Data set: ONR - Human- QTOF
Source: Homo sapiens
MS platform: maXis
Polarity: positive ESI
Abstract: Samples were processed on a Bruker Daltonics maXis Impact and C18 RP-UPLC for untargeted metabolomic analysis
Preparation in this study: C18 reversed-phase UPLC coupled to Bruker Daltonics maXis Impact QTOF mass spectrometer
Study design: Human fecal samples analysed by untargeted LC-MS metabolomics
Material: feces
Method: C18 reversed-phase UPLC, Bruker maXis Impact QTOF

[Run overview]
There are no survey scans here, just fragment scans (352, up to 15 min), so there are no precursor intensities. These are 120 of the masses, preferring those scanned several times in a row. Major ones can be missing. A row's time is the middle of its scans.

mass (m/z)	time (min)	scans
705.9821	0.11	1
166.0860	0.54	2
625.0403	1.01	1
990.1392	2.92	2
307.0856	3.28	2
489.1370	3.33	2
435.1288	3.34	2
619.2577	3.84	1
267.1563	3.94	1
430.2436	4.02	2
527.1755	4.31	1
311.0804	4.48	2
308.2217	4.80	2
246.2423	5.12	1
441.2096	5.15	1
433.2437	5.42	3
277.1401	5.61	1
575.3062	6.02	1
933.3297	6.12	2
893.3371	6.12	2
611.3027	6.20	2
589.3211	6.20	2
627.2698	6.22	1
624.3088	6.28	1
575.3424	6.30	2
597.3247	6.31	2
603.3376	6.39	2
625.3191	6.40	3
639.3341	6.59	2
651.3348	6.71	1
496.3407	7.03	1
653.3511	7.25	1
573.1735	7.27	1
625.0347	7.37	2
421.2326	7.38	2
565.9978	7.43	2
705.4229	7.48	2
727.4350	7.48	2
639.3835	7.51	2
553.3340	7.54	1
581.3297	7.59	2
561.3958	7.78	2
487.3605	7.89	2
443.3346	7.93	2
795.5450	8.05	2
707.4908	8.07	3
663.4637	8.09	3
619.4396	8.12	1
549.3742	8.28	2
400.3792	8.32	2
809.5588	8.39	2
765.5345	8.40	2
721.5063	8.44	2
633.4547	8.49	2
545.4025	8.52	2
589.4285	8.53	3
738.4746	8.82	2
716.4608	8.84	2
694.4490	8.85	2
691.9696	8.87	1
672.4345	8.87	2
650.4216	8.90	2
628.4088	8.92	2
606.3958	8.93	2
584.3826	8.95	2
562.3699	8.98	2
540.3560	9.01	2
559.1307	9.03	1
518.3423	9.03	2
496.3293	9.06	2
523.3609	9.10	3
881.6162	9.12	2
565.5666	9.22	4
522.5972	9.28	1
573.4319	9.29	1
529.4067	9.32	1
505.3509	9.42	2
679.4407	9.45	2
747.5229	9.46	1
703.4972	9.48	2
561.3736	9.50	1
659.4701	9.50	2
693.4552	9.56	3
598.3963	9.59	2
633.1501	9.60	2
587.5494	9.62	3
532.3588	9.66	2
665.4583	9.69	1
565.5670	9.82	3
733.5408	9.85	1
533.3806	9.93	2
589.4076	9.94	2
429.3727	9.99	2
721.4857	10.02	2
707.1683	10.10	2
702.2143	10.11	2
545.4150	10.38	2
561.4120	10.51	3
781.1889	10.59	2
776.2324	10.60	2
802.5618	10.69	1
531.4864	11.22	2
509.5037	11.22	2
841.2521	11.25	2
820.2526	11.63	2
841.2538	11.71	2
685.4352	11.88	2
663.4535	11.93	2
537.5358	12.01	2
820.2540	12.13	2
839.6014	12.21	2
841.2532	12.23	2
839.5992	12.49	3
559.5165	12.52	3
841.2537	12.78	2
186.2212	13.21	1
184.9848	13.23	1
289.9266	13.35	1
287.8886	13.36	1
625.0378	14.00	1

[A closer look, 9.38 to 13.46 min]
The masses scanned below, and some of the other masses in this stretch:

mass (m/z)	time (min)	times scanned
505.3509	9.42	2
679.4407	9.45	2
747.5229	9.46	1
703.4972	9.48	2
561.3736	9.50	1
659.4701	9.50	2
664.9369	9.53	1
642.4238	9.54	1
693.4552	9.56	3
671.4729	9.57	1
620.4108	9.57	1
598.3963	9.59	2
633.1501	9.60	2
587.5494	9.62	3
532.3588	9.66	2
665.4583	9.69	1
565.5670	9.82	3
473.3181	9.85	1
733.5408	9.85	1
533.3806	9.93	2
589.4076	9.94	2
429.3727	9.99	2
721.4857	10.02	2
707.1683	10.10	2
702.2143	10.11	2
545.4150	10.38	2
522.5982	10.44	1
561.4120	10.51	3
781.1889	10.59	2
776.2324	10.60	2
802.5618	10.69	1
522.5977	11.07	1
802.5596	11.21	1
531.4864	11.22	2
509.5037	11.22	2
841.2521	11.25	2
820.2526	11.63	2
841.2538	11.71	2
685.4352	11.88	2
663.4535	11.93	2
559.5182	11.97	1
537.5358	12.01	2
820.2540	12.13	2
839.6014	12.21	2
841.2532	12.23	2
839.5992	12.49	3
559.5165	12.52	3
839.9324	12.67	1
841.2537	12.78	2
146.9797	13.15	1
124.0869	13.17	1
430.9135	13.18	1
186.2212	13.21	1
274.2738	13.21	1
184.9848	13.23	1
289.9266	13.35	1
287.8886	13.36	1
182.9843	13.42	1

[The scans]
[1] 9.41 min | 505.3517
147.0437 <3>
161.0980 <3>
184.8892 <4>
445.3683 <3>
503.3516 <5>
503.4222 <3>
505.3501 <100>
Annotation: Ion formula probably C28H50NaO6+. A better scan would help confirm this.

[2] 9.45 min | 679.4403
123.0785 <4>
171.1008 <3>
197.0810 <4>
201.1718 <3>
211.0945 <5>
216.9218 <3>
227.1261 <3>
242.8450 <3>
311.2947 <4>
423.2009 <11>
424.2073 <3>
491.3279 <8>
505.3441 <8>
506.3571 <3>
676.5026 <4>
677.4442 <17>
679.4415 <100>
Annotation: Ion formula C36H64NaO10+; adduct and structure open. A better scan would help confirm this.

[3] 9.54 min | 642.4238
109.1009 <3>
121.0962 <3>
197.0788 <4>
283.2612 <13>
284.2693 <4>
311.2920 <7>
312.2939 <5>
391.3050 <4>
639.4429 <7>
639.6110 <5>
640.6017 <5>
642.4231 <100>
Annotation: Small ions: 121.0962 C4H13N2O2+, 109.1009 C8H13+. No formula scored well. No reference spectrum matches.

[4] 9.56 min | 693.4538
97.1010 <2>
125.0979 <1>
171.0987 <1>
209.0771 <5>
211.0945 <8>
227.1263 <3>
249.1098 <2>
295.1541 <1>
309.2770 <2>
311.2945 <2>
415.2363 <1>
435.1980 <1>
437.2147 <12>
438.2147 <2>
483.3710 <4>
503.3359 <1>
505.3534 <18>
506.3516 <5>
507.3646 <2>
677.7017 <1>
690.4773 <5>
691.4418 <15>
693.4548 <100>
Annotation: Ion formula probably C37H66NaO10+.
Assigned peaks:
  97.1010 C7H13+
  171.0987 C7H16NaO3+
  209.0771 C9H14NaO4+
  211.0945 C9H16NaO4+
  249.1098 C12H18NaO4+
  311.2945 C20H39O2+
  435.1980 C21H32NaO8+
  437.2147 C21H34NaO8+
  483.3710 C28H51O6+
  503.3359 C28H48NaO6+
  693.4548 precursor

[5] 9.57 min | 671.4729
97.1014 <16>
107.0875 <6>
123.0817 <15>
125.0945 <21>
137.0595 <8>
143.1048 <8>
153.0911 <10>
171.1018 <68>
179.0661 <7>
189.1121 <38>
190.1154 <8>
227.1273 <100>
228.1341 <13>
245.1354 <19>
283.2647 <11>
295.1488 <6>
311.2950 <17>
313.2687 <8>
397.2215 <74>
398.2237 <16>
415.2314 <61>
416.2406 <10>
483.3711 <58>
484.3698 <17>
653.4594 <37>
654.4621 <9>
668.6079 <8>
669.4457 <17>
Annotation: Ion formula probably C37H67O10+.
Assigned peaks:
  97.1014 C7H13+
  123.0817 C8H11O+
  137.0595 C8H9O2+
  153.0911 C9H13O2+
  171.1018 C9H15O3+
  189.1121 C9H17O4+
  227.1273 C12H19O4+
  283.2647 C18H35O2+
  295.1488 C23H19+
  311.2950 C20H39O2+
  397.2215 C21H33O7+
  415.2314 C21H35O8+
  416.2406 C21H36O8+•
  483.3711 C28H51O6+
  653.4594 C37H65O9+

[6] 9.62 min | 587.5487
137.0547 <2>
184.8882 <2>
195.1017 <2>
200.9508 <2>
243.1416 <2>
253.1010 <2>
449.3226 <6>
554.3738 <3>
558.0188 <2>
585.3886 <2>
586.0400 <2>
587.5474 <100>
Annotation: Ion formula C36H72N2NaO2+; adduct and structure open. Another ion of the same compound would help confirm this.

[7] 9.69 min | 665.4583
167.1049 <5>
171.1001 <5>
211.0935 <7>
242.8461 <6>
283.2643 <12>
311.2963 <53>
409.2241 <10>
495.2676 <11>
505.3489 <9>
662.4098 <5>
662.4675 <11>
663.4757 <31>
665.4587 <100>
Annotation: Ion formula probably C36H66NaO9+.
Assigned peaks:
  167.1049 C8H16NaO2+
  171.1001 C7H16NaO3+
  211.0935 C9H16NaO4+
  283.2643 C18H35O2+
  311.2963 C20H39O2+
  505.3489 C28H50NaO6+
  665.4587 precursor

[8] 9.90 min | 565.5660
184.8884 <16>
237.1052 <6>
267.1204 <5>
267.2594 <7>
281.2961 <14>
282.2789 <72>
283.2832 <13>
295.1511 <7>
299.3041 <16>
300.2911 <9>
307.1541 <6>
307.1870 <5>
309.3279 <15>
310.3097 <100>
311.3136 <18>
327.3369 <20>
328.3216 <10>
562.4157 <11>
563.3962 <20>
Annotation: Likely N-[2-(hexadecanoylamino)ethyl]octadecanamide, CCCCCCCCCCCCCCCCCC(=O)NCCNC(=O)CCCCCCCCCCCCCCC or a close isomer (C36H72N2O2, [M+H]+).
Assigned peaks:
  281.2961 C18H37N2+
  282.2789 C18H36NO+
  299.3041 C18H39N2O+
  300.2911 C18H38NO2+
  309.3279 C20H41N2+
  310.3097 C20H40NO+
  327.3369 C20H43N2O+
  328.3216 C20H42NO2+

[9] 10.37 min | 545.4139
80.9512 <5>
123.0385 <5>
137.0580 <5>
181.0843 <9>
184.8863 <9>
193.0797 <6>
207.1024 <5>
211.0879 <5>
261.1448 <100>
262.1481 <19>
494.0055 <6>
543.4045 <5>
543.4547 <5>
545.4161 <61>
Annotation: Likely formula C32H58O5 ([M+Na]+, ion C32H58NaO5+).
Ranked candidates for C32H58O5 [M+Na]+:
  0.04 CCCCCCCCCCCCCCCCCC(=O)OC1CCC(C)C23OC(C)C(CC(O)C12C)C3O (in silico)
  0.03 CCCCCCCCCCCCCCCCCC(=O)OC1CCC(O)C2CC(=O)OC(C)CCCCC12 (in silico)
  0.03 CCCCCCCCCCCCCCCCCOC1OC2OC3(C)CCC4C(C)CCC(C1C)C24OO3 (in silico)
  0.90 something else
Assigned peaks:
  137.0580 C6H10NaO2+
  181.0843 C8H14NaO3+
  207.1024 C12H15O3+
  261.1448 C14H22NaO3+
  545.4161 precursor

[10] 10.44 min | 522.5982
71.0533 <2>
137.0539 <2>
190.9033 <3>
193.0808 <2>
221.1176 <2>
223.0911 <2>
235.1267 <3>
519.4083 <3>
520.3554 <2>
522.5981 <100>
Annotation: Ion formula probably C36H76N+.

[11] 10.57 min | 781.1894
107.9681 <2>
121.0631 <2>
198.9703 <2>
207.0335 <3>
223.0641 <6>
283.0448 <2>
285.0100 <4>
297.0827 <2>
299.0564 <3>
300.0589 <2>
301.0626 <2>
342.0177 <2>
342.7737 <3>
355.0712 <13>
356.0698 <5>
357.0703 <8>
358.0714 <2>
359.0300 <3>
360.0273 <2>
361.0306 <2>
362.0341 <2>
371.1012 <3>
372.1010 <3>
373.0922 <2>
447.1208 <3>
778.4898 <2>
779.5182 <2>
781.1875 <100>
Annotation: Reads as siloxane background ion. A better scan would help confirm this.

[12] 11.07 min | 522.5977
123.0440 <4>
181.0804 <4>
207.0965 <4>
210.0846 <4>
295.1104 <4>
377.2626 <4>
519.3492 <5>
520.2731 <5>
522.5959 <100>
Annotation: Ion formula probably C36H76N+.

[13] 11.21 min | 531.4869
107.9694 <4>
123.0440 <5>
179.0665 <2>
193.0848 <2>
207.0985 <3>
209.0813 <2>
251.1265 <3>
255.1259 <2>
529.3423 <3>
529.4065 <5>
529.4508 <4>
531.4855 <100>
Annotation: Ion formula C32H64N2NaO2+; adduct and structure open. Another ion of the same compound would help confirm this.

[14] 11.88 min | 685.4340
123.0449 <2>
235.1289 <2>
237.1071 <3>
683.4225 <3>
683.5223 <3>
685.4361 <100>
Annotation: Ion formula C42H63NaO4P+; adduct and structure open. Another ion of the same compound would help confirm this.

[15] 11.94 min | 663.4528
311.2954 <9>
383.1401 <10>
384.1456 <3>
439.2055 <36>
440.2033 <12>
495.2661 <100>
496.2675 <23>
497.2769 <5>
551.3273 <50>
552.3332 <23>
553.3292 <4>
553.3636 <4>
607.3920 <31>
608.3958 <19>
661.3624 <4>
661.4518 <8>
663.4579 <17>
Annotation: [M+H]+ of Tris(2,4-di-tert-butylphenyl)phosphate (C42H63O4P); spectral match. CC(C)(C)c1ccc(OP(=O)(Oc2ccc(C(C)(C)C)cc2C(C)(C)C)Oc2ccc(C(C)(C)C)cc2C(C)(C)C)c(C(C)(C)C)c1 Regioisomers cannot be ruled out by MS2.
Assigned peaks:
  383.1401 C22H24O4P+
  439.2055 C26H32O4P+
  495.2661 C30H40O4P+
  551.3273 C34H48O4P+
  607.3920 C38H56O4P+
  608.3958 C38H57O4P+•

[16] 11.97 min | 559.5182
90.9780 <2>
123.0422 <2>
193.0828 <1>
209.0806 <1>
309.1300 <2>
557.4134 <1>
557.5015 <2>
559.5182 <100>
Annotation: Ion formula C34H68N2NaO2+; adduct and structure open. Another ion of the same compound would help confirm this.

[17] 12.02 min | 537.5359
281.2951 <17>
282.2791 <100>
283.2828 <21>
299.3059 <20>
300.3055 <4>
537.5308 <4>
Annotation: [M+H]+ of C34H68N2O2; a weak lead is N-[2-(hexadecanoylamino)ethyl]hexadecanamide, CCCCCCCCCCCCCCCC(=O)NCCNC(=O)CCCCCCCCCCCCCCC or something close to it. Likely class: Fatty Acyls.
Assigned peaks:
  281.2951 C18H37N2+
  282.2791 C18H36NO+
  299.3059 C18H39N2O+
  537.5308 precursor

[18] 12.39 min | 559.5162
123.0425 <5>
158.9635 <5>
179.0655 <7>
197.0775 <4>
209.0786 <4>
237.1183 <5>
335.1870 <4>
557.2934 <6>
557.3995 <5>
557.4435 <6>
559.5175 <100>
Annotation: Ion formula probably C34H68N2NaO2+. Another ion of the same compound would help confirm this.

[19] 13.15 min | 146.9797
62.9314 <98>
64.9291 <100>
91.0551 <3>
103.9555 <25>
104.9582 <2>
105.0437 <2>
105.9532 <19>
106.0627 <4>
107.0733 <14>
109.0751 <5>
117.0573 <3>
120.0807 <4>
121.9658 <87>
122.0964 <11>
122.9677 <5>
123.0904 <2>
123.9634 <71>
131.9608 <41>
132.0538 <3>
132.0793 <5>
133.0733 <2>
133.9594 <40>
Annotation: Reads as inorganic or metal-containing ion.

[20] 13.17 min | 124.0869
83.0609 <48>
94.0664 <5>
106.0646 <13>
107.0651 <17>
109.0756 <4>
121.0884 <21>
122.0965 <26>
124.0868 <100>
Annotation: Ion formula C6H10N3+; adduct and structure open.

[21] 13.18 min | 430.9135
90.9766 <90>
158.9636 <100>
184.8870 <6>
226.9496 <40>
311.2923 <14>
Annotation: Reads as salt cluster ion.

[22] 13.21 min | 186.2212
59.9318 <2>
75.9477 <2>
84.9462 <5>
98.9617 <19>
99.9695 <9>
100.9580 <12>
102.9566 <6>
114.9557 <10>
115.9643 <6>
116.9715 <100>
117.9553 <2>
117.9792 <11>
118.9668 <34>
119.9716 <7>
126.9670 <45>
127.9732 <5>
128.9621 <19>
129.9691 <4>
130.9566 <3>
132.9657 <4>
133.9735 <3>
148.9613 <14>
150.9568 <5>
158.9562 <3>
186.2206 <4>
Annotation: Ion formula probably C12H28N+. The call may need more than this one scan. Some main peaks are unassigned, so the spectrum may be mixed.

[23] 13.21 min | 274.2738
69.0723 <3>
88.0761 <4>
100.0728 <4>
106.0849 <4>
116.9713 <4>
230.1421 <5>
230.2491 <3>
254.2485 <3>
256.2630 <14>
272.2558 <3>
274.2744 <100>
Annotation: Ion formula C16H36NO2+; adduct and structure open.

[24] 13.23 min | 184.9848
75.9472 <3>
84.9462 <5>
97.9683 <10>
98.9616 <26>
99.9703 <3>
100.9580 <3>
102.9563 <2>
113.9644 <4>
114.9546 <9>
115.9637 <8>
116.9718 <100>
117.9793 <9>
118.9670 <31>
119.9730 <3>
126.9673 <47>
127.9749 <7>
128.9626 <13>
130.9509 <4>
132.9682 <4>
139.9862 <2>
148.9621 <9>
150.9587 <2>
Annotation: Reads as inorganic or metal-containing ion.

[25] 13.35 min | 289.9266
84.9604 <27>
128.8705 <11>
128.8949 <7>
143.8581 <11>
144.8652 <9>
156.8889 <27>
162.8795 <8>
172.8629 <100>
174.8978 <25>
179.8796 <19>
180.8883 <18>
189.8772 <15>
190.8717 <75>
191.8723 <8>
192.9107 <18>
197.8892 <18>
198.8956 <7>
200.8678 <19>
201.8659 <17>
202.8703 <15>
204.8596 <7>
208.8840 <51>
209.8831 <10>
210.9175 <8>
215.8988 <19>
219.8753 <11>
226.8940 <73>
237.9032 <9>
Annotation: Reads as inorganic or metal-containing ion.

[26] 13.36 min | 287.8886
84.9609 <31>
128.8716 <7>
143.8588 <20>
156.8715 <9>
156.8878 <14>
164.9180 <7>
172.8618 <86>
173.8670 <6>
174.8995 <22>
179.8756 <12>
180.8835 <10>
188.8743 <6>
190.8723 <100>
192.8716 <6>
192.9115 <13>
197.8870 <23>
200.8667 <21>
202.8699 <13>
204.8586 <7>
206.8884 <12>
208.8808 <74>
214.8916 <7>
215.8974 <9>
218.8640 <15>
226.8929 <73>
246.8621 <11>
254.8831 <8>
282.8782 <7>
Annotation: Reads as inorganic or metal-containing ion.

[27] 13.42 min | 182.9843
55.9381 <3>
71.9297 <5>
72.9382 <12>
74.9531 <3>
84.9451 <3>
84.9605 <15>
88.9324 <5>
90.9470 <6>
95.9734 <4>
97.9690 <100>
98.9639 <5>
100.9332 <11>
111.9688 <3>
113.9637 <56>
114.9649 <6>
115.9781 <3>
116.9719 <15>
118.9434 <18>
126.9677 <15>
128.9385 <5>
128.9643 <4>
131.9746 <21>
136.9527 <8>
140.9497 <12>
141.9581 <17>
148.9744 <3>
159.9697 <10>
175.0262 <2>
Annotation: Reads as inorganic or metal-containing ion.

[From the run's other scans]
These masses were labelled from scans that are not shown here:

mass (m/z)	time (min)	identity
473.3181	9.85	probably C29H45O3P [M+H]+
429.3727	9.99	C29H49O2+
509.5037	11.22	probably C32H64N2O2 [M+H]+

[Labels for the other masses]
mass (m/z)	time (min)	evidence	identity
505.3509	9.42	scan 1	tentatively C28H50NaO6+
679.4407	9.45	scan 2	probably C36H64NaO10+
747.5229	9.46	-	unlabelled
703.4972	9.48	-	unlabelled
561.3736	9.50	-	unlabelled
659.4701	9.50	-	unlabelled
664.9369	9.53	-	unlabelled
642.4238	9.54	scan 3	unlabelled
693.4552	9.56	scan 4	tentatively C37H66NaO10+
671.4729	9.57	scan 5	tentatively C37H67O10+
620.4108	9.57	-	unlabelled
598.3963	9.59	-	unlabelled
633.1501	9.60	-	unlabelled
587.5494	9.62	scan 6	probably C36H72N2NaO2+
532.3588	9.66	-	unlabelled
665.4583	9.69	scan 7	tentatively C36H66NaO9+
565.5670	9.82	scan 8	likely N-[2-(hexadecanoylamino)ethyl]octadecanamide or an isomer, C36H72N2O2 [M+H]+, usually a lab contaminant
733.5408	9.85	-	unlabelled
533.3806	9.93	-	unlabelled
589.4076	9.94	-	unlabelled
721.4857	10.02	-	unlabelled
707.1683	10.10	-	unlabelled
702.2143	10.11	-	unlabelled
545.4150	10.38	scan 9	probably C32H58O5 [M+Na]+
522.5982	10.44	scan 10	tentatively C36H76N+
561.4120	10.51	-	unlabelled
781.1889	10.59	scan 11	probably a siloxane background ion
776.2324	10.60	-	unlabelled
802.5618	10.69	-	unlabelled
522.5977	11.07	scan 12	tentatively C36H76N+
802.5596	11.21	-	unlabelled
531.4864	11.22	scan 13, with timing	probably [M+Na]+ of the molecule that gives 509.5037 (C32H64N2O2)
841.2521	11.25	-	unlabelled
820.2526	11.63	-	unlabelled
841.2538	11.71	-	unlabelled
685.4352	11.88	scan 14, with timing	probably [M+Na]+ of the molecule that gives 663.4535 (putatively Tris(2,4-di-tert-butylphenyl)phosphate), usually a lab contaminant
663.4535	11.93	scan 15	putatively Tris(2,4-di-tert-butylphenyl)phosphate, C42H63O4P [M+H]+, usually a lab contaminant
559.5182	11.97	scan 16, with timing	probably [M+Na]+ of the molecule that gives 537.5358 (tentatively N-[2-(hexadecanoylamino)ethyl]hexadecanamide or an isomer), usually a lab contaminant
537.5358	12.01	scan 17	tentatively N-[2-(hexadecanoylamino)ethyl]hexadecanamide or an isomer, C34H68N2O2 [M+H]+, usually a lab contaminant
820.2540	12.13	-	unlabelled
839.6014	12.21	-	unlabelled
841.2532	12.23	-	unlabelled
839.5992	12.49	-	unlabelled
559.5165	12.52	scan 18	tentatively C34H68N2NaO2+
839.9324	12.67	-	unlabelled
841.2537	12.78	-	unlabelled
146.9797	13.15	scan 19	probably an inorganic or metal-containing ion
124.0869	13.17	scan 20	probably C6H10N3+
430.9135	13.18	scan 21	probably a salt cluster ion
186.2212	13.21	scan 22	tentatively C12H28N+ (the spectrum may be mixed)
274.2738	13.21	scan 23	probably C16H36NO2+
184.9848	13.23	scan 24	probably an inorganic or metal-containing ion
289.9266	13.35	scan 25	probably an inorganic or metal-containing ion
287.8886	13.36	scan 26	probably an inorganic or metal-containing ion
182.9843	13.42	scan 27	probably an inorganic or metal-containing ion

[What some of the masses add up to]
- At 11.22 min, 2 masses probably come from one molecule, C32H64N2O2: 509.5037 [M+H]+ and 531.4864 [M+Na]+.
- At 11.93 min, 2 masses probably come from one molecule, putatively Tris(2,4-di-tert-butylphenyl)phosphate (C42H63O4P), usually a lab contaminant: 663.4535 [M+H]+ and 685.4352 [M+Na]+.
- At 12.01 min, 2 masses probably come from one molecule, tentatively N-[2-(hexadecanoylamino)ethyl]hexadecanamide or an isomer (C34H68N2O2), usually a lab contaminant: 537.5358 [M+H]+ and 559.5182 [M+Na]+.